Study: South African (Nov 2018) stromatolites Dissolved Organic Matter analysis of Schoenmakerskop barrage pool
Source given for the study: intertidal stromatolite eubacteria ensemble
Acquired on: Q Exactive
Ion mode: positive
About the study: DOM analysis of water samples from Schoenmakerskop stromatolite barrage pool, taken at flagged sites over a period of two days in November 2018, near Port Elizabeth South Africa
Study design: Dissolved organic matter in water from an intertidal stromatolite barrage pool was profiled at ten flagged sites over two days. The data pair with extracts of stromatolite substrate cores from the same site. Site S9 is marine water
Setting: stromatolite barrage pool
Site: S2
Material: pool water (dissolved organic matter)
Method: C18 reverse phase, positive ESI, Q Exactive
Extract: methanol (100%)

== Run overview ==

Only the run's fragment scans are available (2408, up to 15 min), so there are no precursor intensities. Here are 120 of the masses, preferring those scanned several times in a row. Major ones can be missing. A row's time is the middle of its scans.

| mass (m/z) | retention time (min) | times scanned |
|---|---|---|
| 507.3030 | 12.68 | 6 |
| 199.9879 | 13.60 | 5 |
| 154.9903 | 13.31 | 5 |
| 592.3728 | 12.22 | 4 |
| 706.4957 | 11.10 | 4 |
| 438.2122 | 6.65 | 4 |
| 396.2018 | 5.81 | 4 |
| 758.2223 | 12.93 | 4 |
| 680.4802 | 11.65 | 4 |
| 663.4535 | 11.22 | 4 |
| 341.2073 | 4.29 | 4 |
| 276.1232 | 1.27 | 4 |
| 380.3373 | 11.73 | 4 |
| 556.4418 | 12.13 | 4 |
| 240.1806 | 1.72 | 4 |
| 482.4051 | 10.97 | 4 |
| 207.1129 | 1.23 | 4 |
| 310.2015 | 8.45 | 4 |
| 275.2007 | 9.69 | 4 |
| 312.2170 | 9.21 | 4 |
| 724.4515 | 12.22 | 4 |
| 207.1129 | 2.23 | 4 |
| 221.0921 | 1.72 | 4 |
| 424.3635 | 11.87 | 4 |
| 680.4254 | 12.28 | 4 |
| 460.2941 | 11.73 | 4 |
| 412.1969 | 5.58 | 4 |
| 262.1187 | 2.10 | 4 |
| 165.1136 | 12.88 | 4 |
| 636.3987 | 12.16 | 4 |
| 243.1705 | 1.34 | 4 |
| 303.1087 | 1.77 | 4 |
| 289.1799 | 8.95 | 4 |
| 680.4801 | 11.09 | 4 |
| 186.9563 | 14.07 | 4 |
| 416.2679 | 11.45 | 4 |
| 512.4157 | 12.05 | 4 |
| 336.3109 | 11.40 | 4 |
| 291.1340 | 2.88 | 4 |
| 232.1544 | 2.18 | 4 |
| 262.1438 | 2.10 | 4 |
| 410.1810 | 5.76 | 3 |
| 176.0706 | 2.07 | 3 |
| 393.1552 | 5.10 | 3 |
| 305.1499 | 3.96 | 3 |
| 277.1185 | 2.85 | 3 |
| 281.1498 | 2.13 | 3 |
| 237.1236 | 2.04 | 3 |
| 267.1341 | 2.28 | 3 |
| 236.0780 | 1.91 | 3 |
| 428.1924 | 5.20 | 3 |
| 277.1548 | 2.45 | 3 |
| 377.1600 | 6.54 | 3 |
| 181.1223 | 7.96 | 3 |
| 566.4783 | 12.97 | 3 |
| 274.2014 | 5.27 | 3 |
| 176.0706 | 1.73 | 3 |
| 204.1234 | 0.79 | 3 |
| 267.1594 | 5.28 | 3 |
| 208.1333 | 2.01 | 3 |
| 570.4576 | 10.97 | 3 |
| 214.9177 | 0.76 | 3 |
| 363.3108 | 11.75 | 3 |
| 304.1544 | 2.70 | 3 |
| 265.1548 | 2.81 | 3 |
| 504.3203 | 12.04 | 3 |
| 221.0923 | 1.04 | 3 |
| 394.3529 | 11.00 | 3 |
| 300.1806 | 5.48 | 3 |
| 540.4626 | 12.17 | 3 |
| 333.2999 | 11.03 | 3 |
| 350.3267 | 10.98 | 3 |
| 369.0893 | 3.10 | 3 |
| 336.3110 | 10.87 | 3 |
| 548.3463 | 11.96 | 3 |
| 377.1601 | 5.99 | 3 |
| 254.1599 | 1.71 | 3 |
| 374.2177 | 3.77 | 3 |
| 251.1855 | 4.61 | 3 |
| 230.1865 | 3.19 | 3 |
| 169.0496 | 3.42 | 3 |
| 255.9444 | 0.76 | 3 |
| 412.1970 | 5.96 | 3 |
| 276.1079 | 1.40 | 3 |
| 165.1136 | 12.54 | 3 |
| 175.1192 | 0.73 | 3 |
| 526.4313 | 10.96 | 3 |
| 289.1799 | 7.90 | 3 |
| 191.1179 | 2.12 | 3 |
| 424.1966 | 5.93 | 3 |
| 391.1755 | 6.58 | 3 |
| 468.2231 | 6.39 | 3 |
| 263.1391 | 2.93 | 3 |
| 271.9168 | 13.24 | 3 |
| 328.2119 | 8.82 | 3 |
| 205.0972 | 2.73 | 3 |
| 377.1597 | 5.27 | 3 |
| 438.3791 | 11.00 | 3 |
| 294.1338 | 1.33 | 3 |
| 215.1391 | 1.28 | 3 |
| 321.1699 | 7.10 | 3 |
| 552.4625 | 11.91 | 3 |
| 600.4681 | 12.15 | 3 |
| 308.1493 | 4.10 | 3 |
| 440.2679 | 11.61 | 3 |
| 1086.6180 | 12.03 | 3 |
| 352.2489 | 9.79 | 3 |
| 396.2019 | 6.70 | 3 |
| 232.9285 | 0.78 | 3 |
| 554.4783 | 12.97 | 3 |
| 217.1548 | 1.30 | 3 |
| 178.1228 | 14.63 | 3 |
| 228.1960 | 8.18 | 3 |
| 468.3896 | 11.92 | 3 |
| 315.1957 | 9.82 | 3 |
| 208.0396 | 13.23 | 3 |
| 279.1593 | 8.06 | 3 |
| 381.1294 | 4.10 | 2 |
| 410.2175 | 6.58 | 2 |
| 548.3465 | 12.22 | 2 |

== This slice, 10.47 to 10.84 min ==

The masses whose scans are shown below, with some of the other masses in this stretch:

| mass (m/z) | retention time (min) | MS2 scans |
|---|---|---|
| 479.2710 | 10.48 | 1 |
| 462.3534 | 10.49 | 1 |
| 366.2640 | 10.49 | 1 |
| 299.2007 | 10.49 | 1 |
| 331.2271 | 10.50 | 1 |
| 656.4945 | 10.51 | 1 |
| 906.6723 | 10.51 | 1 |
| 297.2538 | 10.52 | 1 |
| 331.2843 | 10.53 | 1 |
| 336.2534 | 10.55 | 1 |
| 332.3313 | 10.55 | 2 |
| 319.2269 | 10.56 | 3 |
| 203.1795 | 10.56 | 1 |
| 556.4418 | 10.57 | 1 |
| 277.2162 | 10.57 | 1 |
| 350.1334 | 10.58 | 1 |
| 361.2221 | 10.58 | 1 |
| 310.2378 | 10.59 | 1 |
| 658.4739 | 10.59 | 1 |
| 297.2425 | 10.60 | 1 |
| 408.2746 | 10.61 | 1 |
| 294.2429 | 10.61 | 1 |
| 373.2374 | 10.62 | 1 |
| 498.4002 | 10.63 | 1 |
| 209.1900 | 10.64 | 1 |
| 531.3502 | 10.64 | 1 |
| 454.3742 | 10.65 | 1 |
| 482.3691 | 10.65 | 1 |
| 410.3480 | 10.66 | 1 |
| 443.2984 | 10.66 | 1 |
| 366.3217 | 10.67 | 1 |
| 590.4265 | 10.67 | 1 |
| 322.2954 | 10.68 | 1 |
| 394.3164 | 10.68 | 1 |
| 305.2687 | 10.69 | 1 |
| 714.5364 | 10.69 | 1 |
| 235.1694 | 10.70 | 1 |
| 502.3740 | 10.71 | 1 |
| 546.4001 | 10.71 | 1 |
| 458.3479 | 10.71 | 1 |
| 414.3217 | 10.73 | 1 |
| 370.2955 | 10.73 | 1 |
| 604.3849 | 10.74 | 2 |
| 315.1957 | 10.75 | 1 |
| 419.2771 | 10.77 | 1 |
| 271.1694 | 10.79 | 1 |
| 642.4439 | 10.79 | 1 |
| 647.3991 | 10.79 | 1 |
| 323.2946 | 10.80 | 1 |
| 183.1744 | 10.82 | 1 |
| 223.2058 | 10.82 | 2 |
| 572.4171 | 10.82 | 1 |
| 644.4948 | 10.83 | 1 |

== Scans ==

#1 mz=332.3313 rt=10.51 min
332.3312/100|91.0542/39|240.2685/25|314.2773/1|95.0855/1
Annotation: Ion formula C23H42N+; adduct and structure open. Likely class: Benzene and substituted derivatives.
Annotated peaks: 332.3312: precursor | 240.2685: C16H34N+ (C7H8 lost) | 91.0542: C7H7+

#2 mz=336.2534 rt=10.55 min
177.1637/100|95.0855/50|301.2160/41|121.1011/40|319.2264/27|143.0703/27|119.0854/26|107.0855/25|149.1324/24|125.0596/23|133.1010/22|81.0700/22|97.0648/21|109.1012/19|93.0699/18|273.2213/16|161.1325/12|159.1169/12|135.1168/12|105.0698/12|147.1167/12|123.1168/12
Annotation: Ion formula C20H34NO3+; adduct and structure open.
Annotated peaks: 319.2264: C20H31O3+ (NH3 lost) | 301.2160: C20H29O2+ (H2O + NH3 lost) | 273.2213: C19H29O+ (CH5NO2 lost) | 177.1637: C13H21+ | 161.1325: C12H17+ | 159.1169: C12H15+ | 149.1324: C11H17+ | 147.1167: C11H15+ | 143.0703: C7H11O3+ | 135.1168: C10H15+ | 133.1010: C10H13+ | 125.0596: C7H9O2+ | 123.1168: C9H15+ | 121.1011: C9H13+ | 119.0854: C9H11+ | 109.1012: C8H13+ | 107.0855: C8H11+ | 105.0698: C8H9+ | 97.0648: C6H9O+ | 95.0855: C7H11+ | 93.0699: C7H9+ | 81.0700: C6H9+

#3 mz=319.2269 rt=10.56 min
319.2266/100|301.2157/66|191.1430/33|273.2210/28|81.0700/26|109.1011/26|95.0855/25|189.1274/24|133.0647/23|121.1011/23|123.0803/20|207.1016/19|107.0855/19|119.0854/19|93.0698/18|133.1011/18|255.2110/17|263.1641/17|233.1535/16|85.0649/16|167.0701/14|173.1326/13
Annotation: Ion formula C20H31O3+; adduct and structure open.
Annotated peaks: 319.2266: precursor | 301.2157: C20H29O2+ (H2O lost) | 273.2210: C19H29O+ (CH2O2 lost) | 263.1641: C16H23O3+ (C4H8 lost) | 255.2110: C19H27+ (CH2O2 + H2O lost) | 233.1535: C15H21O2+ (C5H10O lost) | 207.1016: C12H15O3+ | 191.1430: C13H19O+ | 189.1274: C13H17O+ | 173.1326: C13H17+ | 167.0701: C9H11O3+ | 133.1011: C10H13+ | 133.0647: C9H9O+ | 123.0803: C8H11O+ | 121.1011: C9H13+ | 119.0854: C9H11+ | 109.1011: C8H13+ | 107.0855: C8H11+ | 95.0855: C7H11+ | 93.0698: C7H9+ | 85.0649: C5H9O+ | 81.0700: C6H9+

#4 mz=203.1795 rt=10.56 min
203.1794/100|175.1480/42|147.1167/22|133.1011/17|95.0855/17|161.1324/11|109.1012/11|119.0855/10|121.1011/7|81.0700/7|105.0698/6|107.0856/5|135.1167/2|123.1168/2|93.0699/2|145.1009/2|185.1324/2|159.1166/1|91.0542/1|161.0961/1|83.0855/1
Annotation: Ion formula C15H23+; adduct and structure open.
Annotated peaks: 203.1794: precursor | 175.1480: C13H19+ (C2H4 lost) | 161.1324: C12H17+ (C3H6 lost) | 147.1167: C11H15+ (C4H8 lost) | 145.1009: C11H13+ (C4H10 lost) | 135.1167: C10H15+ (C5H8 lost) | 133.1011: C10H13+ (C5H10 lost) | 123.1168: C9H15+ (C6H8 lost) | 121.1011: C9H13+ (C6H10 lost) | 119.0855: C9H11+ (C6H12 lost) | 109.1012: C8H13+ (C7H10 lost) | 107.0856: C8H11+ (C7H12 lost) | 105.0698: C8H9+ (C7H14 lost) | 95.0855: C7H11+ | 93.0699: C7H9+ | 81.0700: C6H9+

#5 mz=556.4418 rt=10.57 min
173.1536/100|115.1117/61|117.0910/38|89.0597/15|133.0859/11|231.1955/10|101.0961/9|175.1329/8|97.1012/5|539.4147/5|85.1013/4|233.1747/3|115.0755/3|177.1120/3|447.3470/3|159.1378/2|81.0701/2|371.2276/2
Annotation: Likely formula C28H58O9 ([M+NH4]+, ion C28H62NO9+).
Chance of each structure for C28H58O9 [M+NH4]+: CCCCOCC(C)OCC(C)OCC(C)OCC(C)OCC(C)OCC(C)OCC(C)OCC(C)O, p=26% | CCCCOC(C)COC(C)COC(C)COC(C)COC(C)COC(C)COC(C)COC(C)CO, p=6% | something else, p=68%
Annotated peaks: 539.4147: C28H59O9+ (NH3 lost) | 231.1955: C13H27O3+ | 175.1329: C9H19O3+ | 173.1536: C10H21O2+ | 133.0859: C6H13O3+ | 117.0910: C6H13O2+ | 115.1117: C7H15O+ | 101.0961: C6H13O+ | 97.1012: C7H13+ | 89.0597: C4H9O2+

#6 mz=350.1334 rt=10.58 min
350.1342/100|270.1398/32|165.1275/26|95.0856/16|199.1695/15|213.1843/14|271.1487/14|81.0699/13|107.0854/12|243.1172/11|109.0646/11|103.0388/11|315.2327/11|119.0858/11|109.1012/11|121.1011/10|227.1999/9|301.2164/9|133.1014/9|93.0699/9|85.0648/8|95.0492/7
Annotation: By mass alone: 165.1275 C11H17O+, 133.1014 C10H13+, 121.1011 C9H13+, 119.0858 C9H11+, 109.1012 C8H13+, 109.0646 C7H9O+, 107.0854 C8H11+, 103.0388 C4H7O3+, 95.0856 C7H11+, 95.0492 C6H7O+, 93.0699 C7H9+, 85.0648 C5H9O+, 81.0699 C6H9+.

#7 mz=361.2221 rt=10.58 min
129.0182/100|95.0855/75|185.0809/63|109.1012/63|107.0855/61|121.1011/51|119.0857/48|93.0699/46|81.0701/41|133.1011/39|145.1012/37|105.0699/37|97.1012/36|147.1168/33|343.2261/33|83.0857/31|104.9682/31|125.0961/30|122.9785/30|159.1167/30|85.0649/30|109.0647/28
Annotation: Likely formula C18H32O7 ([M+H]+, ion C18H33O7+).
Annotated peaks: 185.0809: C9H13O4+ | 159.1167: C12H15+ | 147.1168: C11H15+ | 145.1012: C11H13+ | 133.1011: C10H13+ | 129.0182: C5H5O4+ | 125.0961: C8H13O+ | 121.1011: C9H13+ | 119.0857: C9H11+ | 109.1012: C8H13+ | 109.0647: C7H9O+ | 107.0855: C8H11+ | 105.0699: C8H9+ | 97.1012: C7H13+ | 95.0855: C7H11+ | 93.0699: C7H9+ | 85.0649: C5H9O+ | 83.0857: C6H11+ | 81.0701: C6H9+

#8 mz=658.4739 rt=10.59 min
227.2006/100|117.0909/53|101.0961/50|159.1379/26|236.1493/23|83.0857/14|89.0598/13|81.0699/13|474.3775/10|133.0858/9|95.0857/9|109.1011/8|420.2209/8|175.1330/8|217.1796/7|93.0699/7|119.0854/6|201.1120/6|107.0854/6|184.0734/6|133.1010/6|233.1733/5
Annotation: Ion formula C32H68NO12+; adduct and structure open.
Annotated peaks: 236.1493: C10H22NO5+ | 227.2006: C14H27O2+ | 217.1796: C12H25O3+ | 201.1120: C10H17O4+ | 175.1330: C9H19O3+ | 159.1379: C9H19O2+ | 133.1010: C10H13+ | 133.0858: C6H13O3+ | 119.0854: C9H11+ | 117.0909: C6H13O2+ | 109.1011: C8H13+ | 107.0854: C8H11+ | 101.0961: C6H13O+ | 95.0857: C7H11+ | 93.0699: C7H9+ | 89.0598: C4H9O2+ | 83.0857: C6H11+ | 81.0699: C6H9+

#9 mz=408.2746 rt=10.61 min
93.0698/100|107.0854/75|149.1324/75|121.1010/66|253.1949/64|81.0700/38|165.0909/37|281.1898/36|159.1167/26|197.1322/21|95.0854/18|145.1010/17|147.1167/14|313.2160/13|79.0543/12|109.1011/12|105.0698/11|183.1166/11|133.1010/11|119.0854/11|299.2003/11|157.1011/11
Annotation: Likely formula C23H34O5 ([M+NH4]+, ion C23H38NO5+).
Annotated peaks: 313.2160: C21H29O2+ | 299.2003: C20H27O2+ | 281.1898: C20H25O+ | 197.1322: C15H17+ | 183.1166: C14H15+ | 165.0909: C10H13O2+ | 159.1167: C12H15+ | 157.1011: C12H13+ | 149.1324: C11H17+ | 147.1167: C11H15+ | 145.1010: C11H13+ | 133.1010: C10H13+ | 121.1010: C9H13+ | 119.0854: C9H11+ | 109.1011: C8H13+ | 107.0854: C8H11+ | 105.0698: C8H9+ | 95.0854: C7H11+ | 93.0698: C7H9+ | 81.0700: C6H9+ | 79.0543: C6H7+

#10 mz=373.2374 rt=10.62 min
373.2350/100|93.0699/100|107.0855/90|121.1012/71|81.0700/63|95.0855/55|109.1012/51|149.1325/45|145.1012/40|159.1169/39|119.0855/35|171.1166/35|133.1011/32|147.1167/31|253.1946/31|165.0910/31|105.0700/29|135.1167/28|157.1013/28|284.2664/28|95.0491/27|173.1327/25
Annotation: Ion formula C23H33O4+; adduct and structure open.
Annotated peaks: 373.2350: precursor | 253.1946: C19H25+ | 173.1327: C13H17+ | 171.1166: C13H15+ | 165.0910: C10H13O2+ | 159.1169: C12H15+ | 157.1013: C12H13+ | 149.1325: C11H17+ | 147.1167: C11H15+ | 145.1012: C11H13+ | 135.1167: C10H15+ | 133.1011: C10H13+ | 121.1012: C9H13+ | 119.0855: C9H11+ | 109.1012: C8H13+ | 107.0855: C8H11+ | 105.0700: C8H9+ | 95.0855: C7H11+ | 95.0491: C6H7O+ | 93.0699: C7H9+ | 81.0700: C6H9+

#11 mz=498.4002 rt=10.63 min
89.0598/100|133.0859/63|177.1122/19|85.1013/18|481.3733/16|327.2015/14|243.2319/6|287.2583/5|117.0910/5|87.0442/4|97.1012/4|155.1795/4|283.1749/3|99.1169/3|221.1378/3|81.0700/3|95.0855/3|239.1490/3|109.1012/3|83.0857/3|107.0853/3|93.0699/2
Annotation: Tentatively CCCCCCCCCCCOCCOCCOCCOCCOCCOCCOCCO or a related isomer (C25H52O8, [M+NH4]+). Likely class: Organooxygen compounds.
Annotated peaks: 481.3733: C25H53O8+ (NH3 lost) | 327.2015: C14H31O8+ | 243.2319: C15H31O2+ | 177.1122: C8H17O4+ | 133.0859: C6H13O3+ | 117.0910: C6H13O2+ | 97.1012: C7H13+ | 89.0598: C4H9O2+ | 87.0442: C4H7O2+ | 85.1013: C6H13+

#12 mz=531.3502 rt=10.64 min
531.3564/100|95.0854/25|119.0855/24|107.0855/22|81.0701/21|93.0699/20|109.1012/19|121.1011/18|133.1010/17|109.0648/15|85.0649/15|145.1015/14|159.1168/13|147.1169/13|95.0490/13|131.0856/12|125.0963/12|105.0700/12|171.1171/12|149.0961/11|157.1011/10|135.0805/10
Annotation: Tentative formulas, best first: C32H51O4S+, score 0.87. If C32H51O4S+: fragment formulas: 171.1171 C13H15+, 159.1168 C12H15+, 157.1011 C12H13+, 149.0961 C10H13O+, 147.1169 C11H15+, 145.1015 C11H13+, 135.0805 C9H11O+, 133.1010 C10H13+, 131.0856 C10H11+, 125.0963 C8H13O+, 121.1011 C9H13+, 119.0855 C9H11+, 109.1012 C8H13+, 109.0648 C7H9O+, 107.0855 C8H11+, 105.0700 C8H9+, 95.0854 C7H11+, 95.0490 C6H7O+, 93.0699 C7H9+, 85.0649 C5H9O+, 81.0701 C6H9+.

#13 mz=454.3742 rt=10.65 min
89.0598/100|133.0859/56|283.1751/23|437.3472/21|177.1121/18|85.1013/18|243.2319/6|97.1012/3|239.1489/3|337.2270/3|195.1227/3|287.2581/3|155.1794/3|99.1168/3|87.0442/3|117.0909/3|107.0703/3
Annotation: Tentatively CCCCCCCCCCCOCCOCCOCCOCCOCCOCCO or a related isomer (C23H48O7, [M+NH4]+). Likely class: Organooxygen compounds.
Annotated peaks: 437.3472: C23H49O7+ (NH3 lost) | 283.1751: C12H27O7+ | 243.2319: C15H31O2+ | 177.1121: C8H17O4+ | 133.0859: C6H13O3+ | 89.0598: C4H9O2+ | 85.1013: C6H13+

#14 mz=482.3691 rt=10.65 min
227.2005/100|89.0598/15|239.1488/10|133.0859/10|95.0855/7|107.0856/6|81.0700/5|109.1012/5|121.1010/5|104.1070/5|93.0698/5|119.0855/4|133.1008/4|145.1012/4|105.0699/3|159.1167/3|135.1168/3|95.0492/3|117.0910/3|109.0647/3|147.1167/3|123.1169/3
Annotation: Tentatively CCCCCCCCCCCC(=O)OCCOCCOCCOCCOCCOCCO or a related isomer (C24H48O8, [M+NH4]+). Likely class: Fatty Acyls.
Annotated peaks: 239.1488: C10H23O6+ | 227.2005: C14H27O2+ | 133.1008: C10H13+ | 133.0859: C6H13O3+ | 121.1010: C9H13+ | 119.0855: C9H11+ | 109.1012: C8H13+ | 107.0856: C8H11+ | 95.0855: C7H11+ | 93.0698: C7H9+ | 89.0598: C4H9O2+ | 81.0700: C6H9+

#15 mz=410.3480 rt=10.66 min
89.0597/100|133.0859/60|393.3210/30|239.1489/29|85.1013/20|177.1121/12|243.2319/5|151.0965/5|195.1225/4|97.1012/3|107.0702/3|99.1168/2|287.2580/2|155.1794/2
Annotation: Tentatively 2-[2-[2-[2-(2-undecoxyethoxy)ethoxy]ethoxy]ethoxy]ethanol, CCCCCCCCCCCOCCOCCOCCOCCOCCO or a related isomer (C21H44O6, [M+NH4]+). Likely class: Organooxygen compounds.
Annotated peaks: 393.3210: C21H45O6+ (NH3 lost) | 239.1489: C10H23O6+ | 151.0965: C6H15O4+ | 85.1013: C6H13+

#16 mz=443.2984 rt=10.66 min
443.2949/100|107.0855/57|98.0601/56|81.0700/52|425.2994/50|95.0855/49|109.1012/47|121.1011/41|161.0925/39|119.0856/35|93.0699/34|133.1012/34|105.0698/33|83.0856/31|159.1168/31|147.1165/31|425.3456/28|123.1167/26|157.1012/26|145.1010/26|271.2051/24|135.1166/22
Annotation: By mass alone: 161.0925 C6H13N2O3+, 159.1168 C12H15+, 157.1012 C12H13+, 147.1165 C11H15+, 145.1010 C11H13+, 135.1166 C10H15+, 133.1012 C10H13+, 123.1167 C9H15+, 121.1011 C9H13+, 119.0856 C9H11+, 109.1012 C8H13+, 107.0855 C8H11+, 105.0698 C8H9+, 98.0601 C5H8NO+, 95.0855 C7H11+, 93.0699 C7H9+, 83.0856 C6H11+, 81.0700 C6H9+.

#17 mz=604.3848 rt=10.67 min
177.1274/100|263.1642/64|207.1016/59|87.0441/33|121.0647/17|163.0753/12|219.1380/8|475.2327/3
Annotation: [M+NH4]+ of C34H50O8, probably Cc1cc(CCC(=O)OCCOCCOCCOC(=O)CCc2cc(C)c(O)c(C(C)(C)C)c2)cc(C(C)(C)C)c1O. Likely class: Benzene and substituted derivatives.
Chance of each structure for C34H50O8 [M+NH4]+: Cc1cc(CCC(=O)OCCOCCOCCOC(=O)CCc2cc(C)c(O)c(C(C)(C)C)c2)cc(C(C)(C)C)c1O, p=85% | something else, p=15%
Annotated peaks: 263.1642: C16H23O3+ | 219.1380: C14H19O2+ | 207.1016: C12H15O3+ | 177.1274: C12H17O+ | 163.0753: C10H11O2+ | 121.0647: C8H9O+ | 87.0441: C4H7O2+

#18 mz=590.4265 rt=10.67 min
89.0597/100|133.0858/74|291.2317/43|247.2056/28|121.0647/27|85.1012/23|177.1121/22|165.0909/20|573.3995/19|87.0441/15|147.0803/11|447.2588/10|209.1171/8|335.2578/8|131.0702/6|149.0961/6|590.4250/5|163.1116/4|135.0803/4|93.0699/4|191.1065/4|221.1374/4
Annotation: Tentatively CCCCCCCCCc1ccc(OCCOCCOCCOCCOCCOCCOCCOCCO)cc1 or a related isomer (C31H56O9, [M+NH4]+). Likely class: Phenol ethers.
Chance of each structure for C31H56O9 [M+NH4]+: CCCCCCCCCc1ccc(OCCOCCOCCOCCOCCOCCOCCOCCO)cc1, p=30% | CCCCCCC(C)(C)c1ccc(OCCOCCOCCOCCOCCOCCOCCOCCO)cc1, p=20% | something else, p=50%
Annotated peaks: 590.4250: precursor | 573.3995: C31H57O9+ (NH3 lost) | 447.2588: C22H39O9+ | 291.2317: C19H31O2+ | 247.2056: C17H27O+ | 209.1171: C12H17O3+ | 165.0909: C10H13O2+ | 163.1116: C11H15O+ | 149.0961: C10H13O+ | 147.0803: C10H11O+ | 135.0803: C9H11O+ | 131.0702: C6H11O3+ | 121.0647: C8H9O+ | 93.0699: C7H9+ | 87.0441: C4H7O2+ | 85.1012: C6H13+

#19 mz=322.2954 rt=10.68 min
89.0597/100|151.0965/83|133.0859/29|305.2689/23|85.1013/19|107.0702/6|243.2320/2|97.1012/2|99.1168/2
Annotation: Tentatively 2-[2-(2-undecoxyethoxy)ethoxy]ethanol, CCCCCCCCCCCOCCOCCOCCO or a related isomer (C17H36O4, [M+NH4]+). Likely class: Organooxygen compounds.
Annotated peaks: 305.2689: C17H37O4+ (NH3 lost) | 151.0965: C6H15O4+ | 107.0702: C4H11O3+ | 85.1013: C6H13+

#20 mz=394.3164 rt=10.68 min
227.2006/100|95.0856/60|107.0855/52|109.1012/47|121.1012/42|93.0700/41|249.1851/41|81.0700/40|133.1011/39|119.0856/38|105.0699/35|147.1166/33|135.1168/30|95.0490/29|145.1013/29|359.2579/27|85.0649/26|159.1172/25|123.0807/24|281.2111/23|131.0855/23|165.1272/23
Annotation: Tentative composition C20H44NO6+. Another ion of the same compound would help confirm this.
Annotated peaks: 281.2111: C17H29O3+ | 165.1272: C11H17O+ | 159.1172: C12H15+ | 147.1166: C11H15+ | 145.1013: C11H13+ | 135.1168: C10H15+ | 133.1011: C10H13+ | 131.0855: C10H11+ | 123.0807: C8H11O+ | 121.1012: C9H13+ | 119.0856: C9H11+ | 109.1012: C8H13+ | 107.0855: C8H11+ | 105.0699: C8H9+ | 95.0856: C7H11+ | 95.0490: C6H7O+ | 93.0700: C7H9+ | 85.0649: C5H9O+ | 81.0700: C6H9+

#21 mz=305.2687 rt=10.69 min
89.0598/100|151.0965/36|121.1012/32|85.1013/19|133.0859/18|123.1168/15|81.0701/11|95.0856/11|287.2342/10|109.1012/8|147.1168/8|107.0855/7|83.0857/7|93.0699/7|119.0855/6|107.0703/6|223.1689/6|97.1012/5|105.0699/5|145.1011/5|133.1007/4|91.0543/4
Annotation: Elutes with scan 19, and the two masses fit one molecule, C17H36O4, as [M+NH4]+ there and [M+H]+ here. Tentatively 2-[2-(2-undecoxyethoxy)ethoxy]ethanol, CCCCCCCCCCCOCCOCCOCCO or a related isomer (C17H36O4, [M+H]+). Likely class: Organooxygen compounds.
Annotated peaks: 151.0965: C6H15O4+ | 147.1168: C11H15+ | 133.1007: C10H13+ | 123.1168: C9H15+ | 121.1012: C9H13+ | 119.0855: C9H11+ | 109.1012: C8H13+ | 107.0855: C8H11+ | 107.0703: C4H11O3+ | 105.0699: C8H9+ | 97.1012: C7H13+ | 95.0856: C7H11+ | 93.0699: C7H9+ | 91.0543: C7H7+ | 85.1013: C6H13+ | 83.0857: C6H11+ | 81.0701: C6H9+

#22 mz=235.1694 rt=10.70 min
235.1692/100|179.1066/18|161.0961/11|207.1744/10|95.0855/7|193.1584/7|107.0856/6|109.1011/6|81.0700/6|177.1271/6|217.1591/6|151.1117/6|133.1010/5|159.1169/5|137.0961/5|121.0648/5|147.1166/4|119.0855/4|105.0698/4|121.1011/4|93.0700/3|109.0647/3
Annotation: Ion formula C15H23O2+; adduct and structure open.
Chance of each structure for C15H22O2 [M+H]+: Valerenic acid, CC(=CC1CCC(C)C2CCC(C)=C12)C(=O)O, p=15% | CC1(C)CCC(=O)CC2(C)CCC(C=O)=C2C1, p=6% | something else, p=79%
Annotated peaks: 235.1692: precursor | 217.1591: C15H21O+ (H2O lost) | 207.1744: C14H23O+ (CO lost) | 193.1584: C13H21O+ (C2H2O lost) | 179.1066: C11H15O2+ (C4H8 lost) | 177.1271: C12H17O+ (C3H6O lost) | 161.0961: C11H13O+ (C4H10O lost) | 159.1169: C12H15+ (C3H8O2 lost) | 151.1117: C10H15O+ (C5H8O lost) | 147.1166: C11H15+ (C4H8O2 lost) | 137.0961: C9H13O+ (C6H10O lost) | 133.1010: C10H13+ | 121.1011: C9H13+ | 121.0648: C8H9O+ | 119.0855: C9H11+ | 109.1011: C8H13+ | 109.0647: C7H9O+ | 107.0856: C8H11+ | 105.0698: C8H9+ | 95.0855: C7H11+ | 93.0700: C7H9+ | 81.0700: C6H9+

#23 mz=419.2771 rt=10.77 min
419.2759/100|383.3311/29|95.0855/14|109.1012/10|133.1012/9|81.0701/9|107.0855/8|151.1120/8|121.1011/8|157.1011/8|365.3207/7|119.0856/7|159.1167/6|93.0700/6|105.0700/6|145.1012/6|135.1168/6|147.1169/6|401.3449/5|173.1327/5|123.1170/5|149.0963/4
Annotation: Likely formula C23H40O5 ([M+Na]+, ion C23H40NaO5+). Another ion of the same compound would help confirm this.
Annotated peaks: 419.2759: precursor | 173.1327: C13H17+ | 159.1167: C12H15+ | 157.1011: C12H13+ | 151.1120: C10H15O+ | 149.0963: C10H13O+ | 147.1169: C11H15+ | 145.1012: C11H13+ | 135.1168: C10H15+ | 133.1012: C10H13+ | 123.1170: C9H15+ | 121.1011: C9H13+ | 119.0856: C9H11+ | 109.1012: C8H13+ | 107.0855: C8H11+ | 105.0700: C8H9+ | 95.0855: C7H11+ | 93.0700: C7H9+ | 81.0701: C6H9+

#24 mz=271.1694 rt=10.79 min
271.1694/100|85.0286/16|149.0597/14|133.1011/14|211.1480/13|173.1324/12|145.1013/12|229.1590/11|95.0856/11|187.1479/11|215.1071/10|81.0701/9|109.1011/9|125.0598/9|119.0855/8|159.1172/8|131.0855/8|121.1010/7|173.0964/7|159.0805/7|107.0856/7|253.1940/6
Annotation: Ion formula C18H23O2+; adduct and structure open.
Annotated peaks: 271.1694: precursor | 229.1590: C16H21O+ (C2H2O lost) | 215.1071: C14H15O2+ (C4H8 lost) | 211.1480: C16H19+ (C2H4O2 lost) | 187.1479: C14H19+ (C4H4O2 lost) | 173.1324: C13H17+ (C5H6O2 lost) | 173.0964: C12H13O+ (C6H10O lost) | 159.1172: C12H15+ | 159.0805: C11H11O+ | 149.0597: C9H9O2+ | 145.1013: C11H13+ | 133.1011: C10H13+ | 131.0855: C10H11+ | 125.0598: C7H9O2+ | 121.1010: C9H13+ | 119.0855: C9H11+ | 109.1011: C8H13+ | 107.0856: C8H11+ | 95.0856: C7H11+ | 85.0286: C4H5O2+ | 81.0701: C6H9+

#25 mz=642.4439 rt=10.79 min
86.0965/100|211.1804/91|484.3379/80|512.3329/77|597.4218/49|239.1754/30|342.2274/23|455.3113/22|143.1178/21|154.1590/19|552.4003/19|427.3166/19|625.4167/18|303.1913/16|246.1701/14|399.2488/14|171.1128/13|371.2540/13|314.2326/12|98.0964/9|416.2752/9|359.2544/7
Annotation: Likely formula C32H56N4O8 ([M+NH4]+, ion C32H60N5O8+). Likely class: Peptidomimetics.
Annotated peaks: 625.4167: C32H57N4O8+ (NH3 lost) | 597.4218: C31H57N4O7+ (CH3NO lost) | 552.4003: C30H54N3O6+ (C2H6N2O2 lost) | 512.3329: C26H46N3O7+ | 484.3379: C25H46N3O6+ | 455.3113: C24H43N2O6+ | 427.3166: C23H43N2O5+ | 416.2752: C20H38N3O6+ | 399.2488: C20H35N2O6+ | 371.2540: C19H35N2O5+ | 359.2544: C18H35N2O5+ | 342.2274: C18H32NO5+ | 314.2326: C17H32NO4+ | 303.1913: C14H27N2O5+ | 246.1701: C12H24NO4+ | 239.1754: C13H23N2O2+ | 211.1804: C12H23N2O+ | 171.1128: C8H15N2O2+ | 154.1590: C10H20N+ | 143.1178: C7H15N2O+ | 98.0964: C6H12N+ | 86.0965: C5H12N+

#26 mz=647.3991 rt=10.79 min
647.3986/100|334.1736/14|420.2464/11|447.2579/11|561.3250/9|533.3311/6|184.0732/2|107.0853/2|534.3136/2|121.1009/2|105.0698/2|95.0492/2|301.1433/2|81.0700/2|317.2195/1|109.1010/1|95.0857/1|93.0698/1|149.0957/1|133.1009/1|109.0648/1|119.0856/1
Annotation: Elutes with scan 25, and together they fit one molecule, C32H56N4O8, as [M+NH4]+ there and [M+Na]+ here. That would make the ion C32H56N4NaO8+.
Annotated peaks: 647.3986: precursor | 561.3250: C27H46N4NaO7+ (C5H10O lost) | 534.3136: C26H45N3NaO7+ | 533.3311: C26H46N4NaO6+ | 447.2579: C21H36N4NaO5+ | 420.2464: C20H35N3NaO5+ | 334.1736: C15H25N3NaO4+ | 317.2195: C17H30N2NaO2+ | 149.0957: C10H13O+ | 133.1009: C10H13+ | 121.1009: C9H13+ | 119.0856: C9H11+ | 109.1010: C8H13+ | 109.0648: C7H9O+ | 107.0853: C8H11+ | 105.0698: C8H9+ | 95.0857: C7H11+ | 95.0492: C6H7O+ | 93.0698: C7H9+ | 81.0700: C6H9+

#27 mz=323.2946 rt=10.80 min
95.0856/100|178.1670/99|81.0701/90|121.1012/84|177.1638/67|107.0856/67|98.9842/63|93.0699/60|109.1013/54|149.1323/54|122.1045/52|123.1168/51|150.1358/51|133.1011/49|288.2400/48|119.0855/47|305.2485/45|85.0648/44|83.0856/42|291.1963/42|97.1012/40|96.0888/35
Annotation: Ion formula C21H39O2+; adduct and structure open.
Annotated peaks: 177.1638: C13H21+ | 149.1323: C11H17+ | 133.1011: C10H13+ | 123.1168: C9H15+ | 121.1012: C9H13+ | 119.0855: C9H11+ | 109.1013: C8H13+ | 107.0856: C8H11+ | 97.1012: C7H13+ | 95.0856: C7H11+ | 93.0699: C7H9+ | 85.0648: C5H9O+ | 83.0856: C6H11+ | 81.0701: C6H9+

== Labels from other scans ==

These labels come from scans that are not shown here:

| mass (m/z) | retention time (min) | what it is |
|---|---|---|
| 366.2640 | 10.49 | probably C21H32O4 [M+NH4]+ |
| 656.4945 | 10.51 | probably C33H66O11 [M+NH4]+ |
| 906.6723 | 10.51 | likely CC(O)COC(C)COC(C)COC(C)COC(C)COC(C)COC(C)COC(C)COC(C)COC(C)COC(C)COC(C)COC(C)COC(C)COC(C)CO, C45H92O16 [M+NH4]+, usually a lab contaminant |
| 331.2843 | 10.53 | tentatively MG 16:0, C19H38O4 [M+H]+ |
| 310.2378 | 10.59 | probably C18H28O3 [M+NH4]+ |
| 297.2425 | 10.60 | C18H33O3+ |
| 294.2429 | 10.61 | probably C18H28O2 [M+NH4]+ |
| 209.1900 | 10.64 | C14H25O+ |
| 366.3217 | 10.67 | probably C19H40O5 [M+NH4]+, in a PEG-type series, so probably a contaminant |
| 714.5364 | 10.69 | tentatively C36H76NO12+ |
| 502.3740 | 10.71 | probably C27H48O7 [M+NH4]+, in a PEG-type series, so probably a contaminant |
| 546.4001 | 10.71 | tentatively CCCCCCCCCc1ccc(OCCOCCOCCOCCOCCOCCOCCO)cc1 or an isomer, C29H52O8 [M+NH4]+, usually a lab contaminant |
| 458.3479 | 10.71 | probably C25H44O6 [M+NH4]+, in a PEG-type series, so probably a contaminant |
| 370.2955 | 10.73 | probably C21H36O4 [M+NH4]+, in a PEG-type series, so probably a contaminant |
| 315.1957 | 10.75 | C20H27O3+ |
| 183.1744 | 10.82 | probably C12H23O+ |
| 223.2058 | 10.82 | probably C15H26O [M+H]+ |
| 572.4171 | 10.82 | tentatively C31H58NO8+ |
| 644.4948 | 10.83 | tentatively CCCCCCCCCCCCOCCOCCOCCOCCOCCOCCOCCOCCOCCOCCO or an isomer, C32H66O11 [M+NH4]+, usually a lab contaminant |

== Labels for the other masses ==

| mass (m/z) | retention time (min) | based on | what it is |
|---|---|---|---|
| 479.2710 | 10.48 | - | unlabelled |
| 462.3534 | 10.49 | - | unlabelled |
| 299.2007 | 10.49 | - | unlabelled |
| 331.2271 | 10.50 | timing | probably [M+H-H2O]+ of the molecule that gives 366.2640 (C21H32O4) |
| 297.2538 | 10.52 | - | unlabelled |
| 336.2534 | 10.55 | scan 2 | C20H34NO3+ |
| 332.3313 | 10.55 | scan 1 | C23H42N+ |
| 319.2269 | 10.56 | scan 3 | C20H31O3+ |
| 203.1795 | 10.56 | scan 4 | C15H23+ |
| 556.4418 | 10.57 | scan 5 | probably C28H58O9 [M+NH4]+, in a PEG-type series, so probably a contaminant |
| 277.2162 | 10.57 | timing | probably [M+H]+ of the molecule that gives 294.2429 (C18H28O2) |
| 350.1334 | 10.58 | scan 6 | unlabelled |
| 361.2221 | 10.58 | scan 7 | probably C18H32O7 [M+H]+ |
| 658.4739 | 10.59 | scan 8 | C32H68NO12+ |
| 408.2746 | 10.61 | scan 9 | probably C23H34O5 [M+NH4]+ |
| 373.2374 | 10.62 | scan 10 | C23H33O4+ |
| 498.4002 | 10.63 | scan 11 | tentatively CCCCCCCCCCCOCCOCCOCCOCCOCCOCCOCCO or an isomer, C25H52O8 [M+NH4]+, usually a lab contaminant |
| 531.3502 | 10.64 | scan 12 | unlabelled |
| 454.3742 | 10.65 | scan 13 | tentatively CCCCCCCCCCCOCCOCCOCCOCCOCCOCCO or an isomer, C23H48O7 [M+NH4]+, usually a lab contaminant |
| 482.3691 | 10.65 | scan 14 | tentatively CCCCCCCCCCCC(=O)OCCOCCOCCOCCOCCOCCO or an isomer, C24H48O8 [M+NH4]+, usually a lab contaminant |
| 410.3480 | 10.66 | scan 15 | tentatively 2-[2-[2-[2-(2-undecoxyethoxy)ethoxy]ethoxy]ethoxy]ethanol or an isomer, C21H44O6 [M+NH4]+, usually a lab contaminant |
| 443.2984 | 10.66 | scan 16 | unlabelled |
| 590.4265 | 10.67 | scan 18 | tentatively CCCCCCCCCc1ccc(OCCOCCOCCOCCOCCOCCOCCOCCO)cc1 or an isomer, C31H56O9 [M+NH4]+, usually a lab contaminant |
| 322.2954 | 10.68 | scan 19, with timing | probably [M+NH4]+ of the molecule that gives 305.2687 (tentatively 2-[2-(2-undecoxyethoxy)ethoxy]ethanol or an isomer), usually a lab contaminant |
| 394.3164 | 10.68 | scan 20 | tentatively C20H44NO6+ |
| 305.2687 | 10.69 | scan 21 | tentatively 2-[2-(2-undecoxyethoxy)ethoxy]ethanol or an isomer, C17H36O4 [M+H]+, usually a lab contaminant |
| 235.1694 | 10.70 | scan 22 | C15H23O2+ |
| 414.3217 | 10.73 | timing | probably [M+NH4]+ of the molecule that gives 419.2771 (C23H40O5) |
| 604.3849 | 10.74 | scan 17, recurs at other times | likely Cc1cc(CCC(=O)OCCOCCOCCOC(=O)CCc2cc(C)c(O)c(C(C)(C)C)c2)cc(C(C)(C)C)c1O, C34H50O8 [M+NH4]+, usually a lab contaminant (perhaps background, or a peak's tail) |
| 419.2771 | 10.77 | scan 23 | probably C23H40O5 [M+Na]+ |
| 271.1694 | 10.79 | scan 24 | C18H23O2+ |
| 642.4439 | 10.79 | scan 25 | probably C32H56N4O8 [M+NH4]+ |
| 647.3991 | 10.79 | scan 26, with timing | probably [M+Na]+ of the molecule that gives 642.4439 (C32H56N4O8) |
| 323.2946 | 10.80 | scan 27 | C21H39O2+ |

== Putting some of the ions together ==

- At 10.49 min, 2 masses probably come from one molecule, C21H32O4: 366.2640 [M+NH4]+ and 331.2271 [M+H-H2O]+.
- At 10.61 min, 2 masses probably come from one molecule, C18H28O2: 294.2429 [M+NH4]+ and 277.2162 [M+H]+.
- At 10.69 min, 2 masses probably come from one molecule, tentatively 2-[2-(2-undecoxyethoxy)ethoxy]ethanol or an isomer (C17H36O4), usually a lab contaminant: 305.2687 [M+H]+ and 322.2954 [M+NH4]+.
- At 10.77 min, 2 masses probably come from one molecule, C23H40O5: 419.2771 [M+Na]+ and 414.3217 [M+NH4]+.
- At 10.79 min, 2 masses probably come from one molecule, C32H56N4O8: 642.4439 [M+NH4]+ and 647.3991 [M+Na]+.